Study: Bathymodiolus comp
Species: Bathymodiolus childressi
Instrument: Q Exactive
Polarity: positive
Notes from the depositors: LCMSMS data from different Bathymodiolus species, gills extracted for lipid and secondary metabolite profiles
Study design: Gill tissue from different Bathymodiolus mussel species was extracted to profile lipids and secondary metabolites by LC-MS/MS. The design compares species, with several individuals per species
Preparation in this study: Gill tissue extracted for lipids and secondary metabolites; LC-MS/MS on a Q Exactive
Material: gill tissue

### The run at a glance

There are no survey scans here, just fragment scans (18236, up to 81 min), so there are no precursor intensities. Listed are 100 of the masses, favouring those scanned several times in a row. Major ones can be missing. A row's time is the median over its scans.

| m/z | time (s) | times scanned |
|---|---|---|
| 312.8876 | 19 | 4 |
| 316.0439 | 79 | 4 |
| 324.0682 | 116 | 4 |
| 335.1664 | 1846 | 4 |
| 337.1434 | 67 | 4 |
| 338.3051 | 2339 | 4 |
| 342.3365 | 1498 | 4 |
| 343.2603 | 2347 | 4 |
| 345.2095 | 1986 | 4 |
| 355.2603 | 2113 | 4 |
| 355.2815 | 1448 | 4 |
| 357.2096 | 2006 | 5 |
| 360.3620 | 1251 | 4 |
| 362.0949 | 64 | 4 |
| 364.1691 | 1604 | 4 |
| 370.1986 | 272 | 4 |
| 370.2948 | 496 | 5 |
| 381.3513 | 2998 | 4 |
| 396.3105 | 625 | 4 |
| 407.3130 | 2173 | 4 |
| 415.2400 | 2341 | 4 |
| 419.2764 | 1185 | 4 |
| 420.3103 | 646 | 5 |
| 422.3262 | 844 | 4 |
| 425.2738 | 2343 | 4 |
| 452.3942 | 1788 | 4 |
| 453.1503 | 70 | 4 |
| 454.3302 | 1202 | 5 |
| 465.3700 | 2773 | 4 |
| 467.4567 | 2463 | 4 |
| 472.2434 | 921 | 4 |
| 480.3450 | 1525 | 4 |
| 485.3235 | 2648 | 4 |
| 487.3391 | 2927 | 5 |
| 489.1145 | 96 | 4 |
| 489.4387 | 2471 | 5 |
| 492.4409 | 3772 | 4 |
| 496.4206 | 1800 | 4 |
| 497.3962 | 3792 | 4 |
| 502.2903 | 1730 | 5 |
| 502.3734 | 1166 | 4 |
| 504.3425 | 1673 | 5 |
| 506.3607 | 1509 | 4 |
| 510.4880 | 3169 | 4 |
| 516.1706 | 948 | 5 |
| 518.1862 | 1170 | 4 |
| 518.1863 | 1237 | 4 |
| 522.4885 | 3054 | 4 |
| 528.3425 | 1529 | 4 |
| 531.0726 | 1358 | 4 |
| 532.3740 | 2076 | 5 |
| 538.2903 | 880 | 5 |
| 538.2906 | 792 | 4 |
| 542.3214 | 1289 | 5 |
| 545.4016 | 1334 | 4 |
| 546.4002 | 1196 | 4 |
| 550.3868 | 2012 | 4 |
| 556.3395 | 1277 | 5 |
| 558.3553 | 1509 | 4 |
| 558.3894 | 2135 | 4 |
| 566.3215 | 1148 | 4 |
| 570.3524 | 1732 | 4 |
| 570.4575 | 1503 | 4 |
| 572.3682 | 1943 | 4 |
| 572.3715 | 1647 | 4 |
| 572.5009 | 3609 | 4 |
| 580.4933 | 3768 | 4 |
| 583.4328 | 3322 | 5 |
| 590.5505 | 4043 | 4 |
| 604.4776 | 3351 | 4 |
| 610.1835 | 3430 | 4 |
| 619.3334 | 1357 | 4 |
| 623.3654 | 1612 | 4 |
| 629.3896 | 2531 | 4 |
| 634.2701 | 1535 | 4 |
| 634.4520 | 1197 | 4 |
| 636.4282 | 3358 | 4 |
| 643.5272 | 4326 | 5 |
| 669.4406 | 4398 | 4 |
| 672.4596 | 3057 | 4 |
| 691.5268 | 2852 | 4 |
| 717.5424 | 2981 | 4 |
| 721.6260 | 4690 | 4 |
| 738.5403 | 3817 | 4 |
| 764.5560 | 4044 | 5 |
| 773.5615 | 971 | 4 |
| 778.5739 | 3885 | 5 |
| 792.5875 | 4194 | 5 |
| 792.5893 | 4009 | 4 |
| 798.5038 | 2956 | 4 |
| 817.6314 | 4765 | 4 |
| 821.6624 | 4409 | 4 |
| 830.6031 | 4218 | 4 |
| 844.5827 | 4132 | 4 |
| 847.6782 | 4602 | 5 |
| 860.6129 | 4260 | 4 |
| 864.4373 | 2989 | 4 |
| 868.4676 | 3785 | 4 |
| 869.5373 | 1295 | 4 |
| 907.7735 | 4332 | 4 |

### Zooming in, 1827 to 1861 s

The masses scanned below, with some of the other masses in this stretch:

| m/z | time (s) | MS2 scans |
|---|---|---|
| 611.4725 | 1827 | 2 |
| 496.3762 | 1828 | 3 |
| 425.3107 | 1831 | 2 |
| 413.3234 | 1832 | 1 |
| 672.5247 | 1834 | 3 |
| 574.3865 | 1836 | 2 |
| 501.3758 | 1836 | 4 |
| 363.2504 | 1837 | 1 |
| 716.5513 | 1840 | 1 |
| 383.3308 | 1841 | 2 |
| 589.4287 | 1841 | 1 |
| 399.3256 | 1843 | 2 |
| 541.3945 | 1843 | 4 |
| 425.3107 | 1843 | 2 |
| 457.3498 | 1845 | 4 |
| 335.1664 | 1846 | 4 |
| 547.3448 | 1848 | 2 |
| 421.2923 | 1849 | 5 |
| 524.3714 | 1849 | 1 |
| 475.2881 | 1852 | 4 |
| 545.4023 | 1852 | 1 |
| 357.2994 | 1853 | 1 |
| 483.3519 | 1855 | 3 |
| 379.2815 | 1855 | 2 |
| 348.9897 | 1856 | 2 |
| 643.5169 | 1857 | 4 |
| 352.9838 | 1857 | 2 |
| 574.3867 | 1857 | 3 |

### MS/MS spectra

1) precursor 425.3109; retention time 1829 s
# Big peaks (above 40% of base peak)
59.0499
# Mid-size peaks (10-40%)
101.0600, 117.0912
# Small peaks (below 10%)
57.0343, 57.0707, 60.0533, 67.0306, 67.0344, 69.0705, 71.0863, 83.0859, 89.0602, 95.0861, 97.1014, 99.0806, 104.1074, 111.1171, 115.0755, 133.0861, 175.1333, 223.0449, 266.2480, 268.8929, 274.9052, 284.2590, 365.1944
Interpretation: [M+H]+ of C21H44O8, probably PPG (7), CC(O)COC(C)COC(C)COC(C)COC(C)COC(C)COC(C)CO. (p = 0.71). Class: Organooxygen compounds.
Assigned peaks:
  57.0343 = C3H5O+
  59.0499 = C3H7O+
  89.0602 = C4H9O2+ (*COC(C)CO)
  101.0600 = C5H9O2+
  117.0912 = C6H13O2+
Candidates for C21H44O8 [M+H]+, with the chance of each:
  PPG (7), CC(O)COC(C)COC(C)COC(C)COC(C)COC(C)COC(C)CO, p=0.71
  none of these, p=0.29

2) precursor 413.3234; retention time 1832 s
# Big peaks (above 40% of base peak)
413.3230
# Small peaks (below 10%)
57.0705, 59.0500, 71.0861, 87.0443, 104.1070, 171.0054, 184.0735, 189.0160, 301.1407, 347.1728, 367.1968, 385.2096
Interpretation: By mass alone: 104.1070 C5H14NO+, 87.0443 C4H7O2+, 71.0861 C5H11+, 57.0705 C4H9+. No confident formula. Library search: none.

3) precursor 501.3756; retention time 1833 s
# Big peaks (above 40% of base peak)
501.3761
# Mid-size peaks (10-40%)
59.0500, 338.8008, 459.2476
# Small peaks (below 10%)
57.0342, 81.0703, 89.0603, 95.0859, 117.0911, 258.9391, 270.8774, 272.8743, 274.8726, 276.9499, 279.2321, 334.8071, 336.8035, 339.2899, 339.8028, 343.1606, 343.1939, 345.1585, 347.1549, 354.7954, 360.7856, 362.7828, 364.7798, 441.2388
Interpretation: Ion formula probably C26H54NaO7+. This ion alone may not settle the call.

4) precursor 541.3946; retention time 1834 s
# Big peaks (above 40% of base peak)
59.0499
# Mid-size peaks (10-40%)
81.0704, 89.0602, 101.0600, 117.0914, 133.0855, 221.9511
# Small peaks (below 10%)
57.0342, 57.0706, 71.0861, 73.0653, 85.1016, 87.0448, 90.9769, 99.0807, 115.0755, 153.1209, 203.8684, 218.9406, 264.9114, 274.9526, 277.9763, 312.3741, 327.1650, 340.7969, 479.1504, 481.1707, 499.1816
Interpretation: Likely PPG (9), CC(O)COC(C)COC(C)COC(C)COC(C)COC(C)COC(C)COC(C)COC(C)CO or a close isomer (C27H56O10, [M+H]+). (p = 0.77). Class: Organooxygen compounds.
Assigned peaks:
  57.0342 = C3H5O+
  57.0706 = C4H9+
  59.0499 = C3H7O+
  71.0861 = C5H11+
  81.0704 = C6H9+
  85.1016 = C6H13+
  89.0602 = C4H9O2+
  101.0600 = C5H9O2+
  117.0914 = C6H13O2+
  133.0855 = C6H13O3+
Candidates for C27H56O10 [M+H]+, with the chance of each:
  PPG (9), CC(O)COC(C)COC(C)COC(C)COC(C)COC(C)COC(C)COC(C)COC(C)CO, p=0.50
  none of these, p=0.50

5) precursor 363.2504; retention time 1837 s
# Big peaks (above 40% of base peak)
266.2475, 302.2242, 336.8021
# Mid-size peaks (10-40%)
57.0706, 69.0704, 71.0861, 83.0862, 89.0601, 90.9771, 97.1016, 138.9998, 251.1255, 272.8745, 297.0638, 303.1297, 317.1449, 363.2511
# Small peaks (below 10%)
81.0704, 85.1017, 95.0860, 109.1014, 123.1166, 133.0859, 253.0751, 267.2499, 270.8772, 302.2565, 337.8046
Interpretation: Ion C20H36NaO4+, likely [M+Na]+ of C20H36O4; structure open.

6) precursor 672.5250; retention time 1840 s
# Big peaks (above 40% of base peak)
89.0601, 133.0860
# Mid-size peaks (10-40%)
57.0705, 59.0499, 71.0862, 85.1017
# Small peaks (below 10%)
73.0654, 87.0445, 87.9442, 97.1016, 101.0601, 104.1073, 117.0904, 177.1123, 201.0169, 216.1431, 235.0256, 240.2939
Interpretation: Tentatively CCCCCCCCCCCCCCOCCOCCOCCOCCOCCOCCOCCOCCOCCOCCO or a related isomer (C34H70O11, [M+NH4]+). (p = 0.59). Class: Organooxygen compounds.
Assigned peaks:
  57.0705 = C4H9+
  59.0499 = C3H7O+
  71.0862 = C5H11+
  73.0654 = C4H9O+
  85.1017 = C6H13+
  87.0445 = C4H7O2+
  89.0601 = C4H9O2+
  97.1016 = C7H13+
  101.0601 = C5H9O2+
  133.0860 = C6H13O3+
  177.1123 = C8H17O4+

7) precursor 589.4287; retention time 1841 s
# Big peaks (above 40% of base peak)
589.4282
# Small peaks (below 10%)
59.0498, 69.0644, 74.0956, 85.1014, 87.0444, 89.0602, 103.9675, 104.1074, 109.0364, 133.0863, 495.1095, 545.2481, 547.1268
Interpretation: Ion formula probably C30H62NaO9+. This ion alone may not settle the call.

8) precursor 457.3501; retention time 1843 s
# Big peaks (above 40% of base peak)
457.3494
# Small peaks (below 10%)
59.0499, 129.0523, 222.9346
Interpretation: Ion C24H50NaO6+, likely [M+Na]+ of C24H50O6; structure open. This ion alone may not settle the call. (p = 0.72).
Assigned peaks:
  59.0499 = C3H7O+
  129.0523 = C4H10NaO3+
  457.3494 = C24H50NaO6+ (precursor)

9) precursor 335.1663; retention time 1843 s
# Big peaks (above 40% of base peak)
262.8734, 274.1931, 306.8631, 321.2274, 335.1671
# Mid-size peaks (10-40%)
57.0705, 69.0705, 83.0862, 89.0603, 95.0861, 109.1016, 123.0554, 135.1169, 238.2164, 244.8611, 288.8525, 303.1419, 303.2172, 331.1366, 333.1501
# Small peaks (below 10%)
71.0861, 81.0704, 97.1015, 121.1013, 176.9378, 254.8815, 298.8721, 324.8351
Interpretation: Mass differences fit CH4O to 303.1419. By mass alone: 135.1169 C10H15+, 123.0554 C6H7N2O+, 121.1013 C9H13+, 109.1016 C8H13+, 97.1015 C7H13+, 95.0861 C7H11+, 89.0603 C4H9O2+, 83.0862 C6H11+, 81.0704 C6H9+, 71.0861 C5H11+, 69.0705 C5H9+, 57.0705 C4H9+. No confident formula. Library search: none.

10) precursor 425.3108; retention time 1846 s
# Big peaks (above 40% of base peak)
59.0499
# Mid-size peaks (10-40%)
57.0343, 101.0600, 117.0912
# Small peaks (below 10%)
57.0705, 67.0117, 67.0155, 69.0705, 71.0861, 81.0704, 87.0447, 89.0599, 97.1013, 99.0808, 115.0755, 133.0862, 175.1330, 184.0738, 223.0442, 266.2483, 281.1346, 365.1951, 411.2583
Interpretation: [M+H]+ of C21H44O8, probably PPG (7), CC(O)COC(C)COC(C)COC(C)COC(C)COC(C)COC(C)CO. (p = 0.71). Class: Organooxygen compounds.
Assigned peaks:
  57.0343 = C3H5O+
  59.0499 = C3H7O+
  89.0599 = C4H9O2+ (*COC(C)CO)
  101.0600 = C5H9O2+
  117.0912 = C6H13O2+
Candidates for C21H44O8 [M+H]+, with the chance of each:
  PPG (7), CC(O)COC(C)COC(C)COC(C)COC(C)COC(C)COC(C)CO, p=0.71
  none of these, p=0.29

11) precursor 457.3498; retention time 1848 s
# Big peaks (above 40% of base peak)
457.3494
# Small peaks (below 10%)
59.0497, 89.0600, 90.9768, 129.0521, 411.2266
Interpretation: By mass alone: 89.0600 C4H9O2+, 59.0497 C3H7O+. No confident formula. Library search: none.

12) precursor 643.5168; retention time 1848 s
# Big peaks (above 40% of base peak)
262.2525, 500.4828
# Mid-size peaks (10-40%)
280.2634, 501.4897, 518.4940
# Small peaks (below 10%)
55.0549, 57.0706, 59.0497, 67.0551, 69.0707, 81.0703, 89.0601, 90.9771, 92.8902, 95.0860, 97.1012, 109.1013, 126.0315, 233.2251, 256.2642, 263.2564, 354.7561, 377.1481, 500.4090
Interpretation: Tentatively CCCCCCCCCC=CCCC=CC(O)C(COP(=O)(O)CCN)NC(=O)CCCCCCCCCCCCCCC or a related isomer (C36H71N2O5P, [M+H]+). (p = 0.52). Class: Sphingolipids.
Assigned peaks:
  59.0497 = C3H7O+
  67.0551 = C5H7+
  95.0860 = C7H11+
  280.2634 = C18H34NO+
  500.4828 = C34H62NO+
  518.4940 = C34H64NO2+ (loss of C2H8NO3P)
Candidates for C36H71N2O5P [M+H]+, with the chance of each:
  CCCCCCCCCC=CCCC=CC(O)C(COP(=O)(O)CCN)NC(=O)CCCCCCCCCCCCCCC, p=0.38
  none of these, p=0.62

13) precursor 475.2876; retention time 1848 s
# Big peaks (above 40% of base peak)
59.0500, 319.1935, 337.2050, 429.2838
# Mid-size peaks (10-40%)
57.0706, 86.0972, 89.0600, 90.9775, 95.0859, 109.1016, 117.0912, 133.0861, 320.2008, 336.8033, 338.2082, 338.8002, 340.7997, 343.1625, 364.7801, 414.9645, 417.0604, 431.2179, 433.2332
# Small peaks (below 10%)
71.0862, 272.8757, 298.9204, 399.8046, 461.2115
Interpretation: Mass differences fit CH2O2 to 429.2838. By mass alone: 133.0861 C6H13O3+, 117.0912 C6H13O2+, 109.1016 C8H13+, 95.0859 C7H11+, 89.0600 C4H9O2+, 86.0972 C5H12N+, 71.0862 C5H11+. No confident formula. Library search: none.

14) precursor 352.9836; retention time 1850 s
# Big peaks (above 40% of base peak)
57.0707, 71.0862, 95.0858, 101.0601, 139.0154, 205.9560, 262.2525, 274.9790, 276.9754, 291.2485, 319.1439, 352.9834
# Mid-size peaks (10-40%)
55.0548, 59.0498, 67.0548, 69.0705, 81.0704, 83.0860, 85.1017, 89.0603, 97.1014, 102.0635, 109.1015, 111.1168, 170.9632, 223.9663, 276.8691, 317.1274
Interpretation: By mass alone: 111.1168 C8H15+, 109.1015 C8H13+, 101.0601 C5H9O2+, 97.1014 C7H13+, 95.0858 C7H11+, 89.0603 C4H9O2+, 85.1017 C6H13+, 83.0860 C6H11+, 81.0704 C6H9+, 71.0862 C5H11+, 69.0705 C5H9+, 67.0548 C5H7+, 59.0498 C3H7O+, 55.0548 C4H7+. No confident formula. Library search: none.

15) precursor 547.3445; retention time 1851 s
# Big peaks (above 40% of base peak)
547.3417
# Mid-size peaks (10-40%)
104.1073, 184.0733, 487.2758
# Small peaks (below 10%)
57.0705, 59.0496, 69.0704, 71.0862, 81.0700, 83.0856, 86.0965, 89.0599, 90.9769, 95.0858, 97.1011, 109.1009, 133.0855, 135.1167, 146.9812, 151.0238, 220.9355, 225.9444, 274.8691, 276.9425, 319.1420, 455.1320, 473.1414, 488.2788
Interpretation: By mass alone: 135.1167 C10H15+, 104.1073 C5H14NO+, 95.0858 C7H11+, 89.0599 C4H9O2+, 86.0965 C5H12N+, 83.0856 C6H11+, 81.0700 C6H9+, 71.0862 C5H11+, 69.0704 C5H9+, 57.0705 C4H9+. No confident formula. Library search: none.

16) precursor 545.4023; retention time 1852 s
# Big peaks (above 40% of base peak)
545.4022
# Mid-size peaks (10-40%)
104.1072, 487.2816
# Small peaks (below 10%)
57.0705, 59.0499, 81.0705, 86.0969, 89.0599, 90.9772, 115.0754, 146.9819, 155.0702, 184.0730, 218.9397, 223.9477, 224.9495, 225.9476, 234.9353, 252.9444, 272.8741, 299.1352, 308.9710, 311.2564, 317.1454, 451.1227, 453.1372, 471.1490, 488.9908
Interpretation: By mass alone: 115.0754 C6H11O2+, 104.1072 C5H14NO+, 89.0599 C4H9O2+, 86.0969 C5H12N+, 81.0705 C6H9+, 59.0499 C3H7O+, 57.0705 C4H9+. No confident formula. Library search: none.

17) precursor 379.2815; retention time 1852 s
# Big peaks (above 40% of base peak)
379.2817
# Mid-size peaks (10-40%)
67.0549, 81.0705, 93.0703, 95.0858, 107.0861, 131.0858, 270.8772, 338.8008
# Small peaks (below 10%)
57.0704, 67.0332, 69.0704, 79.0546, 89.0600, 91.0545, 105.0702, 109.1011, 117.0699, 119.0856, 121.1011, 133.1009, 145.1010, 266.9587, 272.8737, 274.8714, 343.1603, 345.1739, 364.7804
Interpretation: Ion formula probably C21H40NaO4+. This scan alone may not settle the call. (p = 0.88).
Assigned peaks:
  57.0704 = C4H9+
  67.0549 = C5H7+
  69.0704 = C5H9+
  79.0546 = C6H7+
  81.0705 = C6H9+
  91.0545 = C7H7+
  93.0703 = C7H9+
  95.0858 = C7H11+
  105.0702 = C8H9+
  107.0861 = C8H11+
  109.1011 = C8H13+
  117.0699 = C9H9+
  119.0856 = C9H11+
  121.1011 = C9H13+
  131.0858 = C10H11+
  133.1009 = C10H13+
  145.1010 = C11H13+
  379.2817 = C21H40NaO4+ (precursor)

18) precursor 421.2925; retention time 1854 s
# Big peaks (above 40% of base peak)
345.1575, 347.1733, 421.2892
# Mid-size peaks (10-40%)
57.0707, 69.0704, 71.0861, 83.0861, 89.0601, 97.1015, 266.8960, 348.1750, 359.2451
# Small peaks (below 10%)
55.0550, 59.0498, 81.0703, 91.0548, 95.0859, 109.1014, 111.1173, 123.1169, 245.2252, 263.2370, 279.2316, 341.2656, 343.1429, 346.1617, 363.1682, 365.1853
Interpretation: By mass alone: 111.1173 C8H15+, 109.1014 C8H13+, 97.1015 C7H13+, 95.0859 C7H11+, 91.0548 C7H7+, 89.0601 C4H9O2+, 83.0861 C6H11+, 81.0703 C6H9+, 71.0861 C5H11+, 69.0704 C5H9+. No confident formula. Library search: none.

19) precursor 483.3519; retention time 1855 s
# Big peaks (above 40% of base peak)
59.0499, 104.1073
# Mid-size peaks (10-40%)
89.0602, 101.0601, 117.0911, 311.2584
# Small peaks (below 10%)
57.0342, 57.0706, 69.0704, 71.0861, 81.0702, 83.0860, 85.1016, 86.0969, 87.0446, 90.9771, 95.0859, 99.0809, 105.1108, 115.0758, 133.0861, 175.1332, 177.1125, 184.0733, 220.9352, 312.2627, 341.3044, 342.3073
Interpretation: Tentatively CC(O)COC(C)COC(C)COC(C)COCC(C)OCC(C)OCC(C)OCC(C)O or a related isomer (C24H50O9, [M+H]+). (p = 0.50). Class: Organooxygen compounds.
Assigned peaks:
  57.0342 = C3H5O+
  57.0706 = C4H9+
  59.0499 = C3H7O+
  71.0861 = C5H11+
  89.0602 = C4H9O2+
  101.0601 = C5H9O2+
  117.0911 = C6H13O2+
  133.0861 = C6H13O3+

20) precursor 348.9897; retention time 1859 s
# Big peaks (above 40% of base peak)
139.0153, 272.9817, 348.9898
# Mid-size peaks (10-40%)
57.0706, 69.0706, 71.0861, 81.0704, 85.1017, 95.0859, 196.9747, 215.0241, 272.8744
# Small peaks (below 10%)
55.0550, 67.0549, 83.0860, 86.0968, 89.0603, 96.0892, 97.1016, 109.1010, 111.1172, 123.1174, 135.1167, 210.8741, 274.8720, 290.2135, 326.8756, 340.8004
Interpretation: The ion is C9H18Cl3NaO4P+.

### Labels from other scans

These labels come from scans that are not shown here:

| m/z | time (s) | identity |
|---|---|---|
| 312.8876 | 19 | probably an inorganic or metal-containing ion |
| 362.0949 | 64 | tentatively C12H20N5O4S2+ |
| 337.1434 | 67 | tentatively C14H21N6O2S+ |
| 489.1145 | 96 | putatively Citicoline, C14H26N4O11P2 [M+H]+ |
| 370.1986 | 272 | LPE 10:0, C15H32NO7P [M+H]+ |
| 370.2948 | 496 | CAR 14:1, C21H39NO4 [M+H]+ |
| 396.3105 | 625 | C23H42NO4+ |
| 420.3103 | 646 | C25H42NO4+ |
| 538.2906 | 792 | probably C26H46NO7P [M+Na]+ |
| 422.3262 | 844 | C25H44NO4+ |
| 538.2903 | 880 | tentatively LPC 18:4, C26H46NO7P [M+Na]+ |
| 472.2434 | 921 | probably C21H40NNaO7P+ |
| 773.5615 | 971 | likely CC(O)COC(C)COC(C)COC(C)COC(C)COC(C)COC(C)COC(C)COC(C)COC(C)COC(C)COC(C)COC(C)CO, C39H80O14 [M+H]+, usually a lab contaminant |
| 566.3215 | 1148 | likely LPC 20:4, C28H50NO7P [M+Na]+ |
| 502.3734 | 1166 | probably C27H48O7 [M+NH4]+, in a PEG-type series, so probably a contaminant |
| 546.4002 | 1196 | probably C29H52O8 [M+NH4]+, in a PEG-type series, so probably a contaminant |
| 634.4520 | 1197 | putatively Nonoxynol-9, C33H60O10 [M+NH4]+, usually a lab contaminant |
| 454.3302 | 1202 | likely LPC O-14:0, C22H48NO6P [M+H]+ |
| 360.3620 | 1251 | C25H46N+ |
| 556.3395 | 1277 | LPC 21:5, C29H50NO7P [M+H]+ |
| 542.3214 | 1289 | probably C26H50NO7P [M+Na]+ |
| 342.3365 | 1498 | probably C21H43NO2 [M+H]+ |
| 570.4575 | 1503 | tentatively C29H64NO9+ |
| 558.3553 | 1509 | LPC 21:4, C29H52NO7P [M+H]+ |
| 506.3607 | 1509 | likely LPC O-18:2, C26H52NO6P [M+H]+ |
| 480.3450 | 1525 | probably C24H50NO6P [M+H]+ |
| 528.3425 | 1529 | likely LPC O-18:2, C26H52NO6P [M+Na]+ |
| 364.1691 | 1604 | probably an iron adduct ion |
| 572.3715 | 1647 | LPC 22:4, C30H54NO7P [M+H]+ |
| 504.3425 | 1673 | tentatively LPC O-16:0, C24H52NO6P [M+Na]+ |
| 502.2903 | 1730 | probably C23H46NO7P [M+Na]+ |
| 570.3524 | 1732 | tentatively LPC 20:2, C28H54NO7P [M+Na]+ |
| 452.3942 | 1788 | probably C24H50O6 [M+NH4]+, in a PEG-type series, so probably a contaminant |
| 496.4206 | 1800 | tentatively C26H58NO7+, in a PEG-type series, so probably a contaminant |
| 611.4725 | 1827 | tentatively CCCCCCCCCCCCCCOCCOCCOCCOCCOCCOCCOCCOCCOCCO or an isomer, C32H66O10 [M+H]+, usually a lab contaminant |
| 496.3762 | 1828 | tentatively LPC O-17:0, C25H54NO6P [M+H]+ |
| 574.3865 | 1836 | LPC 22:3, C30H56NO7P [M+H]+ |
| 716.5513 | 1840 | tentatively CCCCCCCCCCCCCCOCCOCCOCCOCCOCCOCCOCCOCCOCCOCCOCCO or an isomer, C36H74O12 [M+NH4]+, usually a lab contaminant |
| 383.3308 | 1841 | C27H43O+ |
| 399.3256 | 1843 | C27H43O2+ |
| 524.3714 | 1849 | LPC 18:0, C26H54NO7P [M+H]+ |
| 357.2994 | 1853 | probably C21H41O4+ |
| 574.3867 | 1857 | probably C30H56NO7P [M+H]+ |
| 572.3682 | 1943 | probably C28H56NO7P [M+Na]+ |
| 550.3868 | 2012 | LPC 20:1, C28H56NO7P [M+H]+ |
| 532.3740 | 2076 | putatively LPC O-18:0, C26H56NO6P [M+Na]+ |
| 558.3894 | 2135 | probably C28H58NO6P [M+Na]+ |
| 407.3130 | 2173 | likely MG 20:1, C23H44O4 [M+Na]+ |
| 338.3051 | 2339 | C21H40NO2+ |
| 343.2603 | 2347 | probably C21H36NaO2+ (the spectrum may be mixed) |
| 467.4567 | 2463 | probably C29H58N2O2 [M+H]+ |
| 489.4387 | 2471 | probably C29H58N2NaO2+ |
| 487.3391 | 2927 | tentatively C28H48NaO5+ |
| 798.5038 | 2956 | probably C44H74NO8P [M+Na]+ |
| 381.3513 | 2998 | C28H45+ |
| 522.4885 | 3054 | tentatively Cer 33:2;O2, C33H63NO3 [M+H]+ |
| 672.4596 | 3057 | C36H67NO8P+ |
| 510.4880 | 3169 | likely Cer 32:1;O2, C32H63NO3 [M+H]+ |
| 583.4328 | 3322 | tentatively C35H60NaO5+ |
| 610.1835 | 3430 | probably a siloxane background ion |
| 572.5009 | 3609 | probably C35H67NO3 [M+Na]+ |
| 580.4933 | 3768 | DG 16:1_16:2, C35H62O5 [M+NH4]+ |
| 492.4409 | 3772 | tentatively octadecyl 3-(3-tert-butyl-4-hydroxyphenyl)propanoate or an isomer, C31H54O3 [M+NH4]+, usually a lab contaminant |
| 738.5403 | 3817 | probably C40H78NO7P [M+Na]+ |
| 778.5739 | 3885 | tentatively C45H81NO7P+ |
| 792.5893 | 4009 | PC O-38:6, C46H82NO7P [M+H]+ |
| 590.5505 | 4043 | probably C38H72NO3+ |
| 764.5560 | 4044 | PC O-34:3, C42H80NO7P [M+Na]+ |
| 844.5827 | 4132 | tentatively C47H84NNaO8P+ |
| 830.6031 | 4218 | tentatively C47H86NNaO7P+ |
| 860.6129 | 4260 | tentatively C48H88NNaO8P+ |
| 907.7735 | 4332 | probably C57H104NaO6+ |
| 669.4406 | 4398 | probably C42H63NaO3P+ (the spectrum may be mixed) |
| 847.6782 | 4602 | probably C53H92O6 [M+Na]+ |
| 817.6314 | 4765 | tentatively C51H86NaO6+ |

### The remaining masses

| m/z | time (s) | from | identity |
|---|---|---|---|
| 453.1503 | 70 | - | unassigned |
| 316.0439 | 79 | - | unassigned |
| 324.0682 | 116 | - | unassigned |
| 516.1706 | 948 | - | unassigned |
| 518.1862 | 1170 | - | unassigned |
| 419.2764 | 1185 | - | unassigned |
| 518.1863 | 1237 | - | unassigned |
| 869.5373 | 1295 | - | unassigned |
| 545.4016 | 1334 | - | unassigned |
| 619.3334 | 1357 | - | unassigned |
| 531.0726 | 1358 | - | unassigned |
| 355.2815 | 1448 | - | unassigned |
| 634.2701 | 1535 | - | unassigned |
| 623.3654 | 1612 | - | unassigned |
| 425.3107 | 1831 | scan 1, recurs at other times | likely PPG (7), C21H44O8 [M+H]+, usually a lab contaminant (perhaps background, or a peak's tail) |
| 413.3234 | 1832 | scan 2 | unassigned |
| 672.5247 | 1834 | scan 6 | tentatively CCCCCCCCCCCCCCOCCOCCOCCOCCOCCOCCOCCOCCOCCOCCO or an isomer, C34H70O11 [M+NH4]+, usually a lab contaminant |
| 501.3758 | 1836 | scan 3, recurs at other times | tentatively C26H54NaO7+ (perhaps background, or a peak's tail) |
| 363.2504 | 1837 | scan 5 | probably C20H36O4 [M+Na]+ |
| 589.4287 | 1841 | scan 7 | tentatively C30H62NaO9+ |
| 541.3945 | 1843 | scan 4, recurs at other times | likely PPG (9) or an isomer, C27H56O10 [M+H]+, usually a lab contaminant (perhaps background, or a peak's tail) |
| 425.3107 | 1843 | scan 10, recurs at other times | likely PPG (7), C21H44O8 [M+H]+, usually a lab contaminant (perhaps background, or a peak's tail) |
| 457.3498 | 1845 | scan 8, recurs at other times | probably C24H50O6 [M+Na]+ (perhaps background, or a peak's tail) |
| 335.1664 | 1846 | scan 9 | unassigned |
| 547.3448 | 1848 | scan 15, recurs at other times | unassigned (perhaps background, or a peak's tail) |
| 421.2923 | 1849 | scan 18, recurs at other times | unassigned (perhaps background, or a peak's tail) |
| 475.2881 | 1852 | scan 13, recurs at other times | unassigned (perhaps background, or a peak's tail) |
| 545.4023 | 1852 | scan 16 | unassigned |
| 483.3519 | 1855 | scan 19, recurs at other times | tentatively CC(O)COC(C)COC(C)COC(C)COCC(C)OCC(C)OCC(C)OCC(C)O or an isomer, C24H50O9 [M+H]+ (perhaps background, or a peak's tail) |
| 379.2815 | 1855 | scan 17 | tentatively C21H40NaO4+ |
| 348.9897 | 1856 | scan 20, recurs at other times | probably C9H18Cl3NaO4P+ (perhaps background, or a peak's tail) |
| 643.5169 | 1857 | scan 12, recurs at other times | tentatively CCCCCCCCCC=CCCC=CC(O)C(COP(=O)(O)CCN)NC(=O)CCCCCCCCCCCCCCC or an isomer, C36H71N2O5P [M+H]+ (perhaps background, or a peak's tail) |
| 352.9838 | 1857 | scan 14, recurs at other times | unassigned (perhaps background, or a peak's tail) |
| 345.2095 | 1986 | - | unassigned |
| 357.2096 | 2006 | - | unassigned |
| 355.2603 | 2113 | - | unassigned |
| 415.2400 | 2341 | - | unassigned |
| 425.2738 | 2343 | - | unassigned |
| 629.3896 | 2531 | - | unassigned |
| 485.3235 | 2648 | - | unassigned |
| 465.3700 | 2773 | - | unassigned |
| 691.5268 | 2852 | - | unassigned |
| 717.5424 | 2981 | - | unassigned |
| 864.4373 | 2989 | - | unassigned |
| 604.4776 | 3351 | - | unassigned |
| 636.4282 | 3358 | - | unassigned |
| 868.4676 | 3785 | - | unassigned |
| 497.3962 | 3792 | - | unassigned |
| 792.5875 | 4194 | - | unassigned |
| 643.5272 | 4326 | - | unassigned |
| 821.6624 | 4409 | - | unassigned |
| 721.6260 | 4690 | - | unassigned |